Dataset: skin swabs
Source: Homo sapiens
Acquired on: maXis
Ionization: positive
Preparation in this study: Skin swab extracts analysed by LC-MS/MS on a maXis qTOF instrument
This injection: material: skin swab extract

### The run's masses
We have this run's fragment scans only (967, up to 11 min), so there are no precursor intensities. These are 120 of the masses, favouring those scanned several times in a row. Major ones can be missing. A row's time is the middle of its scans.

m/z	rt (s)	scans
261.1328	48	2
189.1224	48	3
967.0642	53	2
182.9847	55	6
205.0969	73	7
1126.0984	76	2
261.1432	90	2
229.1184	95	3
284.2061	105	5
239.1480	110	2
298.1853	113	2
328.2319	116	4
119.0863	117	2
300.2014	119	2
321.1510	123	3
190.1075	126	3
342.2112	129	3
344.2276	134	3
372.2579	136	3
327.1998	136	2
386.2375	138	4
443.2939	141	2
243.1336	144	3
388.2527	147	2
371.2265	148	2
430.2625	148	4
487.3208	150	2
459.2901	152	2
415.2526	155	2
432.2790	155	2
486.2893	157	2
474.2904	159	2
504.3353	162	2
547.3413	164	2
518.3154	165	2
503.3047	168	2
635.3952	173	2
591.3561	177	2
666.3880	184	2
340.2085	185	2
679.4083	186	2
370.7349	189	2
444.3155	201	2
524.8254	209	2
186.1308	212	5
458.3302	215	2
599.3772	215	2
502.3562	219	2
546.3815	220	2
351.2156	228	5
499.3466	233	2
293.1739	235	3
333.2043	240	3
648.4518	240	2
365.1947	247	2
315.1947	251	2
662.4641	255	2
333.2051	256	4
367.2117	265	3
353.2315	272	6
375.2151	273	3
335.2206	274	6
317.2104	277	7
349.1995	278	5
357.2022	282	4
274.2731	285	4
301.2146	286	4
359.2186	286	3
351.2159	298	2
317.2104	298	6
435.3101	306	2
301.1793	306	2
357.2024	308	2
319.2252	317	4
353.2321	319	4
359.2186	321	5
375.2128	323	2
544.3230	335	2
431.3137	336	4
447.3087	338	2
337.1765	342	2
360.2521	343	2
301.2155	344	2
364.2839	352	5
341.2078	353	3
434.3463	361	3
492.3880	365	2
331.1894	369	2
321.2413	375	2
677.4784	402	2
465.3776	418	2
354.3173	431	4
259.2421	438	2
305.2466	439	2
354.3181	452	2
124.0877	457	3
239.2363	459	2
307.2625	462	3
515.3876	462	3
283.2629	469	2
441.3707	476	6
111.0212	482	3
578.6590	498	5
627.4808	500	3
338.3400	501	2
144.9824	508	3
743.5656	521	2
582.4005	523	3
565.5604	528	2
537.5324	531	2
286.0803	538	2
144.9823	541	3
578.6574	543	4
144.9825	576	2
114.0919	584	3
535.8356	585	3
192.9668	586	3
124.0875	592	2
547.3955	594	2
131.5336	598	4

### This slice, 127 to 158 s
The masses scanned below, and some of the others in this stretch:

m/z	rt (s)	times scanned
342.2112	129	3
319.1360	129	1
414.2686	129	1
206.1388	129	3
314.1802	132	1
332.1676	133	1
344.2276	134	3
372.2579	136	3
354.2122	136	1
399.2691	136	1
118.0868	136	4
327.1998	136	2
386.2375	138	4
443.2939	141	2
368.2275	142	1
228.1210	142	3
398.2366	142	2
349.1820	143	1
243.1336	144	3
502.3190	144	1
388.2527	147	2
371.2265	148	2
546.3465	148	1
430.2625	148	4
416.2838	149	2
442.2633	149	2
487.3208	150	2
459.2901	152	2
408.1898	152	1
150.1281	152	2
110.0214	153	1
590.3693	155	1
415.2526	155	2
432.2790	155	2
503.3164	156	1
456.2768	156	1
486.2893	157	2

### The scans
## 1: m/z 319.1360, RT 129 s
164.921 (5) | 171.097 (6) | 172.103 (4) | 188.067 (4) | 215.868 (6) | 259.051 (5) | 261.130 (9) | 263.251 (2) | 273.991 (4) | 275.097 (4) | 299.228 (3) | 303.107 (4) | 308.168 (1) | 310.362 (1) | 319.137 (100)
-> Composition C12H24NaO8+; not identified further. This ion alone may not settle the call.

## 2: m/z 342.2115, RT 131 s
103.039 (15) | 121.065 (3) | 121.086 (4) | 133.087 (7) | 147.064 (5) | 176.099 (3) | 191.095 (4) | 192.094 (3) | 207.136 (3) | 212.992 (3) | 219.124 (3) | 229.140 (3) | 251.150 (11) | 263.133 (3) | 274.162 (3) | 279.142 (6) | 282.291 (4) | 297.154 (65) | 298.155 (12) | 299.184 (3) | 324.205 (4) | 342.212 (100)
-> Losses from the precursor: C2H7N to 297.154, C3H9NO2 to 251.150. Candidate ion formulas, none certain: C14H32NO8+ 0.75. The first would be C14H31NO8 as [M+H]+. Under C14H32NO8+: fragment formulas: 324.205 C14H30NO7+, 297.154 C12H25O8+, 279.142 C12H23O7+, 274.162 C13H24NO5+, 251.150 C11H23O6+, 207.136 C13H19O2+, 147.064 C6H11O4+, 133.087 C6H13O3+, 121.086 C5H13O3+, 121.065 C8H9O+, 103.039 C4H7O3+.

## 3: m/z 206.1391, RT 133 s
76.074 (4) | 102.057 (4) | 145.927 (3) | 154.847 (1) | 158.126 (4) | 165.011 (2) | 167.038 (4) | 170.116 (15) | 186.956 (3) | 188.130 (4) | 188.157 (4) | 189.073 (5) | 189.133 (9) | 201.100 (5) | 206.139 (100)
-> Tentatively Dexpanthenol, CC(C)(CO)C(O)C(=O)NCCCO or a related isomer (C9H19NO4, [M+H]+).

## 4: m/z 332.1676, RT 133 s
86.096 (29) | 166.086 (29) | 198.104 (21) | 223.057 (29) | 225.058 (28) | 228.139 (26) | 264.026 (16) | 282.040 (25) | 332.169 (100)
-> Tentative composition C13H27NNaO7+. This ion alone may not settle the call.

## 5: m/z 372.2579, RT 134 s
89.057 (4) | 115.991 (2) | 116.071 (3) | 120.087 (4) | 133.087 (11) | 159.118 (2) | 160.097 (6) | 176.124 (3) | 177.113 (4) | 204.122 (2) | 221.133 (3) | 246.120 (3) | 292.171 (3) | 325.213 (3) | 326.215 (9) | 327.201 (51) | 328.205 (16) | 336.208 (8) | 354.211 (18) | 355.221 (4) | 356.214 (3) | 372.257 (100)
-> Tentative composition C16H38NO8+. This spectrum alone may not be enough to confirm it. (p = 0.58).
Peak formulas, by exact mass:
133.087 C6H13O3+
159.118 C12H15+
160.097 C7H14NO3+
177.113 C8H17O4+
204.122 C9H18NO4+
326.215 C14H32NO7+
327.201 C14H31O8+
372.257 C16H38NO8+ (precursor)
Possible structures for C16H34O8 [M+NH4]+ (probability):
CCOCCOCCOCCOCCOCCOCCOCCO (0.29)
none of these (0.71)

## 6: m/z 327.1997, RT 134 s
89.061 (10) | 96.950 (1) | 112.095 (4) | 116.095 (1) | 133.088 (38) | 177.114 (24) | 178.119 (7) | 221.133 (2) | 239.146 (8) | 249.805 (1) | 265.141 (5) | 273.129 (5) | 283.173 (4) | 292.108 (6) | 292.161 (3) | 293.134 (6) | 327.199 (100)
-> Composition C14H31O8+; not identified further. A better scan would help confirm this.

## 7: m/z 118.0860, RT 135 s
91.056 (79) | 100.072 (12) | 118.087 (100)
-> Tentative composition C5H12NO2+. A better scan would help confirm this.

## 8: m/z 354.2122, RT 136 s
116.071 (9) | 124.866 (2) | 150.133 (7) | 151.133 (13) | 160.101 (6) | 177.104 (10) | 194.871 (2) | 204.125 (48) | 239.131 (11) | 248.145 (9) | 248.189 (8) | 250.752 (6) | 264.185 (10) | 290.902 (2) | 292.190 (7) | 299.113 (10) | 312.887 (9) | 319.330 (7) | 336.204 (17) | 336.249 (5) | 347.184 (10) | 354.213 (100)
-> Composition C15H32NO8+; not identified further. A better scan would help confirm this.

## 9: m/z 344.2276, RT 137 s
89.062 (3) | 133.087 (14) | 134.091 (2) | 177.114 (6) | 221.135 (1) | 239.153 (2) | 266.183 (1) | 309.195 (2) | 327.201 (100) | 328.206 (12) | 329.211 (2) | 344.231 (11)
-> [M+NH4]+ of C14H30O8: heptaethylene glycol, OCCOCCOCCOCCOCCOCCOCCO. (p = 0.97). Likely class: Organooxygen compounds.
Peak formulas, by exact mass:
133.087 C6H13O3+ (piece *CCOCCOCCO)
327.201 C14H31O8+
344.231 C14H34NO8+ (precursor)
Possible structures for C14H30O8 [M+NH4]+ (probability):
heptaethylene glycol, OCCOCCOCCOCCOCCOCCOCCO (0.97)
none of these (0.03)

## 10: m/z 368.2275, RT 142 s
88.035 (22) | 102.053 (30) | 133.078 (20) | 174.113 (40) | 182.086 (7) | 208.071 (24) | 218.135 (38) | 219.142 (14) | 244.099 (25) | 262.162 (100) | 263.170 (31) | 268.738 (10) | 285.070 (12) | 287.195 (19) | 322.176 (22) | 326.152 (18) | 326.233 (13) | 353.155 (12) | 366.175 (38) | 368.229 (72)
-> Tentative composition C16H34NO8+. This ion alone may not settle the call.

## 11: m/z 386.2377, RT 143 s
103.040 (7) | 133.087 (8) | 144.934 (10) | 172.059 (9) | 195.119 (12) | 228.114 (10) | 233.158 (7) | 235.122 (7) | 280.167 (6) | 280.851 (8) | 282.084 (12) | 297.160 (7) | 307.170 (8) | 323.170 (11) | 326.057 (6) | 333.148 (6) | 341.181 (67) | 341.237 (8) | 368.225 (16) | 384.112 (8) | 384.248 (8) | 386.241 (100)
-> Tentative composition C20H33N3NaO3+. A better scan would help confirm this. (p = 0.69).
Peak formulas, by exact mass:
103.040 C4H7O3+
297.160 C16H22N2NaO2+
341.181 C18H26N2NaO3+
386.241 C20H33N3NaO3+ (precursor)

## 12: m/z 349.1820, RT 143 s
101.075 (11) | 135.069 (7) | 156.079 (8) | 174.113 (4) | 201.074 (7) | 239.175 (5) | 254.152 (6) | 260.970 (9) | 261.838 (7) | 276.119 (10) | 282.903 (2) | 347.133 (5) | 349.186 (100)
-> Tentative composition C14H30NaO8+. This ion alone may not settle the call.

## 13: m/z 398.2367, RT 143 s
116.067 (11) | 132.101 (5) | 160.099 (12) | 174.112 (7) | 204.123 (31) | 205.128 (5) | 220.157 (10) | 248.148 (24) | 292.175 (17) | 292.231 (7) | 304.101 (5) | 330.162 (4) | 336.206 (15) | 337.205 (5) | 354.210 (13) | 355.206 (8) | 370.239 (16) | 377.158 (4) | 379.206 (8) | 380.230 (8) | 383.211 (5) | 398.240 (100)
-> Composition C17H36NO9+; not identified further. A better scan would help confirm this.

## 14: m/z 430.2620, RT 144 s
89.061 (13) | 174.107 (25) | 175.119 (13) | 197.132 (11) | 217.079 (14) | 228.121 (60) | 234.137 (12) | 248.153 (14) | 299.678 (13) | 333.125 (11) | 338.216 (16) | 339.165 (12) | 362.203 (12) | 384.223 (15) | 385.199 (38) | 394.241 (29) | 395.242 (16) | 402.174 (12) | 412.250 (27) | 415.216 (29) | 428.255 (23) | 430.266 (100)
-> Losses from the precursor: H2O to 412.250, 2 H2O to 394.241, C2H6O to 384.223, C5H8 to 362.203. Low-mass fragments fit 89.061 C4H9O2+. Commonly read as 89.061 (polyethylene glycol unit), though other structures fit.

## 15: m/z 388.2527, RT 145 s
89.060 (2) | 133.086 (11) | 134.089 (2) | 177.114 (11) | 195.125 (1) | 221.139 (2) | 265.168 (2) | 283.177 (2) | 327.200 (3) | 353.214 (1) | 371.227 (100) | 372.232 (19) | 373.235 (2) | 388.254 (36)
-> [M+NH4]+ of C16H34O9, probably Octaethylene glycol, OCCOCCOCCOCCOCCOCCOCCOCCO. (p = 0.89). Likely class: Organooxygen compounds.
Peak formulas, by exact mass:
133.086 C6H13O3+ (piece *CCOCCOCCO)
371.227 C16H35O9+
388.254 C16H38NO9+ (precursor)
Possible structures for C16H34O9 [M+NH4]+ (probability):
Octaethylene glycol, OCCOCCOCCOCCOCCOCCOCCOCCO (0.89)
none of these (0.11)

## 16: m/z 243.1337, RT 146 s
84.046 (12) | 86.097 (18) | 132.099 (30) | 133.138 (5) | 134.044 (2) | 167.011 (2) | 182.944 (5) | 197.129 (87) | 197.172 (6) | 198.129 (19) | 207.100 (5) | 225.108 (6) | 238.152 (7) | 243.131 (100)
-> Likely formula C11H18N2O4 ([M+H]+, ion C11H19N2O4+). (p = 0.88). Likely class: Carboxylic acids and derivatives. A better scan would help confirm this.
Peak formulas, by exact mass:
84.046 C4H6NO+
86.097 C5H12N+
197.129 C10H17N2O2+
Possible structures for C11H18N2O4 [M+H]+ (probability):
Pyroglutamylleucine, CC(C)CC(NC(=O)C1CCC(=O)N1)C(=O)O (0.36)
PyroglutamylIsoleucine, CCC(C)C(NC(=O)C1CCC(=O)N1)C(=O)O (0.17)
2-[(5-oxopyrrolidine-2-carbonyl)amino]hexanoic acid, CCCCC(NC(=O)C1CCC(=O)N1)C(=O)O (0.10)
none of these (0.37)

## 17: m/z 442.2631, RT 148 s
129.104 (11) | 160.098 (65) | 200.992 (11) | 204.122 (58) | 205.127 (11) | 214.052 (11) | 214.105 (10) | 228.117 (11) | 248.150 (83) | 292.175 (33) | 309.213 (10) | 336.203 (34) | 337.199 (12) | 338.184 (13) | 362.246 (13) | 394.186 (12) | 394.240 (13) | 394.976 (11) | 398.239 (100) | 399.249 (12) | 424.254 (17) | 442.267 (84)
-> Likely formula C19H39NO10 ([M+H]+, ion C19H40NO10+). A better scan would help confirm this. (p = 0.78).
Peak formulas, by exact mass:
160.098 C7H14NO3+
204.122 C9H18NO4+
214.105 C10H16NO4+
248.150 C11H22NO5+
292.175 C13H26NO6+
336.203 C15H30NO7+
338.184 C14H28NO8+
394.240 C18H36NO8+
398.239 C17H36NO9+
424.254 C19H38NO9+
442.267 C19H40NO10+ (precursor)
Possible structures for C19H39NO10 [M+H]+ (probability):
O=CN(CCOCCOCCOCCO)CCOCCOCCOCCOCCO (in silico) (0.13)
none of these (0.87)

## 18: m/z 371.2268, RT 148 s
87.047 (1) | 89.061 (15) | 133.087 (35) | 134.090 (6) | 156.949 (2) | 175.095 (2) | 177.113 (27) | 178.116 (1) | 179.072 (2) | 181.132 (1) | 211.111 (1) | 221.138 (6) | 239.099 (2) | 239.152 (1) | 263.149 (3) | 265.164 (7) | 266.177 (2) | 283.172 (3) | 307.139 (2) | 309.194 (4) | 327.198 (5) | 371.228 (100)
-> Elutes with scan 15, and the two masses fit one molecule, C16H34O9, as [M+NH4]+ there and [M+H]+ here. The ion is then C16H35O9+.
Peak formulas, by exact mass:
89.061 C4H9O2+
133.087 C6H13O3+
175.095 C8H15O4+
177.113 C8H17O4+
179.072 C10H11O3+
221.138 C10H21O5+
265.164 C12H25O6+
283.172 C12H27O7+
309.194 C14H29O7+
327.198 C14H31O8+
371.228 C16H35O9+ (precursor)

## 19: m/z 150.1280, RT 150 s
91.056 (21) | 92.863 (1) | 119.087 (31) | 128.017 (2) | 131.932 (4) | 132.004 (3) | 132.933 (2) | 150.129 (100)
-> Composition C10H16N+; not identified further. (p = 0.98). Likely class: Benzene and substituted derivatives. A better scan would help confirm this.
Peak formulas, by exact mass:
119.087 C9H11+
150.129 C10H16N+ (precursor)

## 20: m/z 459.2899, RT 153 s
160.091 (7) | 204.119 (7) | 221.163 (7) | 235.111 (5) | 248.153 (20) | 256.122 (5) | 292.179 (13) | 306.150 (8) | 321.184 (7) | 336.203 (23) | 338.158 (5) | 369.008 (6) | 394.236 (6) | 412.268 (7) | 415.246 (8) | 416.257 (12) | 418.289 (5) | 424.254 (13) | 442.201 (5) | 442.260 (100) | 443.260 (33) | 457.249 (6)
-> Elutes with scan 17, and the two masses fit one molecule, C19H39NO10, as [M+H]+ there and [M+NH4]+ here. So this ion is probably C19H43N2O10+.
Peak formulas, by exact mass:
221.163 C13H21N2O+
235.111 C17H15O+
424.254 C19H38NO9+
442.260 C19H40NO10+

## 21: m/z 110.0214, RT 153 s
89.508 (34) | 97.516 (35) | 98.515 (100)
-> Reads as inorganic or metal-containing ion. A better scan would help confirm this. (p = 0.88)

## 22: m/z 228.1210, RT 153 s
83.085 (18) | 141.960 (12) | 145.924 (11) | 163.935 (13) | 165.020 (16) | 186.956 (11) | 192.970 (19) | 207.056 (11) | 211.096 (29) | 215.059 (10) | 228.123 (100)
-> Tentative composition C9H19NNaO4+. This ion alone may not settle the call.

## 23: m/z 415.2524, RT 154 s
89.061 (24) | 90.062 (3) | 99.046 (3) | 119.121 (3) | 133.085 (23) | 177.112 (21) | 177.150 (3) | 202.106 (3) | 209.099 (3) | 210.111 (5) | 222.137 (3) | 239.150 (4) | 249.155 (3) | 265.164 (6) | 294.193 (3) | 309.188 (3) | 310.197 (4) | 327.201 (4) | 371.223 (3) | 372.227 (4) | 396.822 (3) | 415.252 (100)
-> [M+H]+ of C18H38O10, probably Nonaethylene glycol, OCCOCCOCCOCCOCCOCCOCCOCCOCCO. (p = 0.79).
Peak formulas, by exact mass:
89.061 C4H9O2+ (piece *CCOCCO)
133.085 C6H13O3+ (piece *CCOCCOCCO)
177.112 C8H17O4+ (piece *CCOCCOCCOCCO)
177.150 C9H21O3+
239.150 C10H23O6+ (piece *OCCOCCOCCOCCOCCO)
265.164 C12H25O6+ (piece *CCOCCOCCOCCOCCOCCO)
309.188 C14H29O7+ (piece *CCOCCOCCOCCOCCOCCOCCO)
327.201 C14H31O8+ (piece *OCCOCCOCCOCCOCCOCCOCCO)
371.223 C16H35O9+
Possible structures for C18H38O10 [M+H]+ (probability):
Nonaethylene glycol, OCCOCCOCCOCCOCCOCCOCCOCCOCCO (0.79)
OCCOCCOCCOCC(COCCO)COCCOCCOCCO (0.08)
OCCOCCOCCOCCOCCOCC(O)CCC(CO)(CO)CO (0.04)
none of these (0.09)

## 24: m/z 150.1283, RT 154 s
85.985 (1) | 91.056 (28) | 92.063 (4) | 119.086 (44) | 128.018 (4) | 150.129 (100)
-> Composition C10H16N+; not identified further. (p = 1.00). Likely class: Benzene and substituted derivatives.
Peak formulas, by exact mass:
91.056 C7H7+
119.086 C9H11+
150.129 C10H16N+ (precursor)

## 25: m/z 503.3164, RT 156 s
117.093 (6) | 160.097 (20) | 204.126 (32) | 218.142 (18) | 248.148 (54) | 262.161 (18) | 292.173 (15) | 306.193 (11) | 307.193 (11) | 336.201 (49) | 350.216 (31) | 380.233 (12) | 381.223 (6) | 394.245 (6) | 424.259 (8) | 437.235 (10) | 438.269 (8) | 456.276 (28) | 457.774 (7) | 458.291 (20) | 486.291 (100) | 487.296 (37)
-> Losses from the precursor: NH3 to 486.291, CH3NO to 458.291. Candidate ion formulas, none certain: C27H43N4O5+ 0.12.

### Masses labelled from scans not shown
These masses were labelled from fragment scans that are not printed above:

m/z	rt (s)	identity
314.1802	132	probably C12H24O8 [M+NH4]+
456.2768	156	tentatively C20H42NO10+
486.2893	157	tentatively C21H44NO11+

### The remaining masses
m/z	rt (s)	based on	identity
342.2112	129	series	likely a PEG-type polymer or detergent, in a series with steps of C2H4O
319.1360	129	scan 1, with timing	probably [M+Na]+ of the molecule that gives 314.1802 (C12H24O8)
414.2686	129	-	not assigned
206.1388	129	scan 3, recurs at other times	tentatively Dexpanthenol or an isomer, C9H19NO4 [M+H]+ (perhaps background, or a peak's tail)
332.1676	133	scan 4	tentatively C13H27NNaO7+
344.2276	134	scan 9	heptaethylene glycol, C14H30O8 [M+NH4]+, usually a lab contaminant
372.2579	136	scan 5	tentatively C16H38NO8+, in a PEG-type series, so probably a contaminant
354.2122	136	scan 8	probably C15H32NO8+
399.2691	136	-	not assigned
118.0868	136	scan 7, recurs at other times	tentatively C5H12NO2+ (perhaps background, or a peak's tail)
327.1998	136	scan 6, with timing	probably [M+H]+ of the molecule that gives 344.2276 (heptaethylene glycol), usually a lab contaminant
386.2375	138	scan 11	tentatively C20H33N3NaO3+
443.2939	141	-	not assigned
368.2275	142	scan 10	tentatively C16H34NO8+
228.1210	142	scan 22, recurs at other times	tentatively C9H19NNaO4+ (perhaps background, or a peak's tail)
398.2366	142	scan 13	probably C17H36NO9+
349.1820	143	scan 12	tentatively C14H30NaO8+
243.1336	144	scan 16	probably C11H18N2O4 [M+H]+
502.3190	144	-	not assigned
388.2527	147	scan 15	likely Octaethylene glycol, C16H34O9 [M+NH4]+, usually a lab contaminant
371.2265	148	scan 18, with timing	probably [M+H]+ of the molecule that gives 388.2527 (likely Octaethylene glycol), usually a lab contaminant
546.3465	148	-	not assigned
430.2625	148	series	likely a PEG-type polymer or detergent, in a series with steps of C2H4O
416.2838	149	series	likely a PEG-type polymer or detergent, in a series with steps of C2H4O
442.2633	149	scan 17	probably C19H39NO10 [M+H]+
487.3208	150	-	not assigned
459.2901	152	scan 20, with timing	probably [M+NH4]+ of the molecule that gives 442.2633 (C19H39NO10)
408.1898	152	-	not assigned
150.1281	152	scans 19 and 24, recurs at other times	probably C10H16N+ (perhaps background, or a peak's tail)
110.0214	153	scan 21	probably an inorganic or metal-containing ion
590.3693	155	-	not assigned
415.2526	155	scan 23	likely Nonaethylene glycol, C18H38O10 [M+H]+, usually a lab contaminant
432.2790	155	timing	probably [M+NH4]+ of the molecule that gives 415.2526 (likely Nonaethylene glycol), usually a lab contaminant
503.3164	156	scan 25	not assigned

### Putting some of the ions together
- At 132 s, 2 masses probably come from one molecule, C12H24O8: 314.1802 [M+NH4]+ and 319.1360 [M+Na]+.
- At 134 s, 2 masses probably come from one molecule, heptaethylene glycol (C14H30O8), usually a lab contaminant: 344.2276 [M+NH4]+ and 327.1998 [M+H]+.
- At 147 s, 2 masses probably come from one molecule, likely Octaethylene glycol (C16H34O9), usually a lab contaminant: 388.2527 [M+NH4]+ and 371.2265 [M+H]+.
- At 149 s, 2 masses probably come from one molecule, C19H39NO10: 442.2633 [M+H]+ and 459.2901 [M+NH4]+.
- At 155 s, 2 masses probably come from one molecule, likely Nonaethylene glycol (C18H38O10), usually a lab contaminant: 415.2526 [M+H]+ and 432.2790 [M+NH4]+.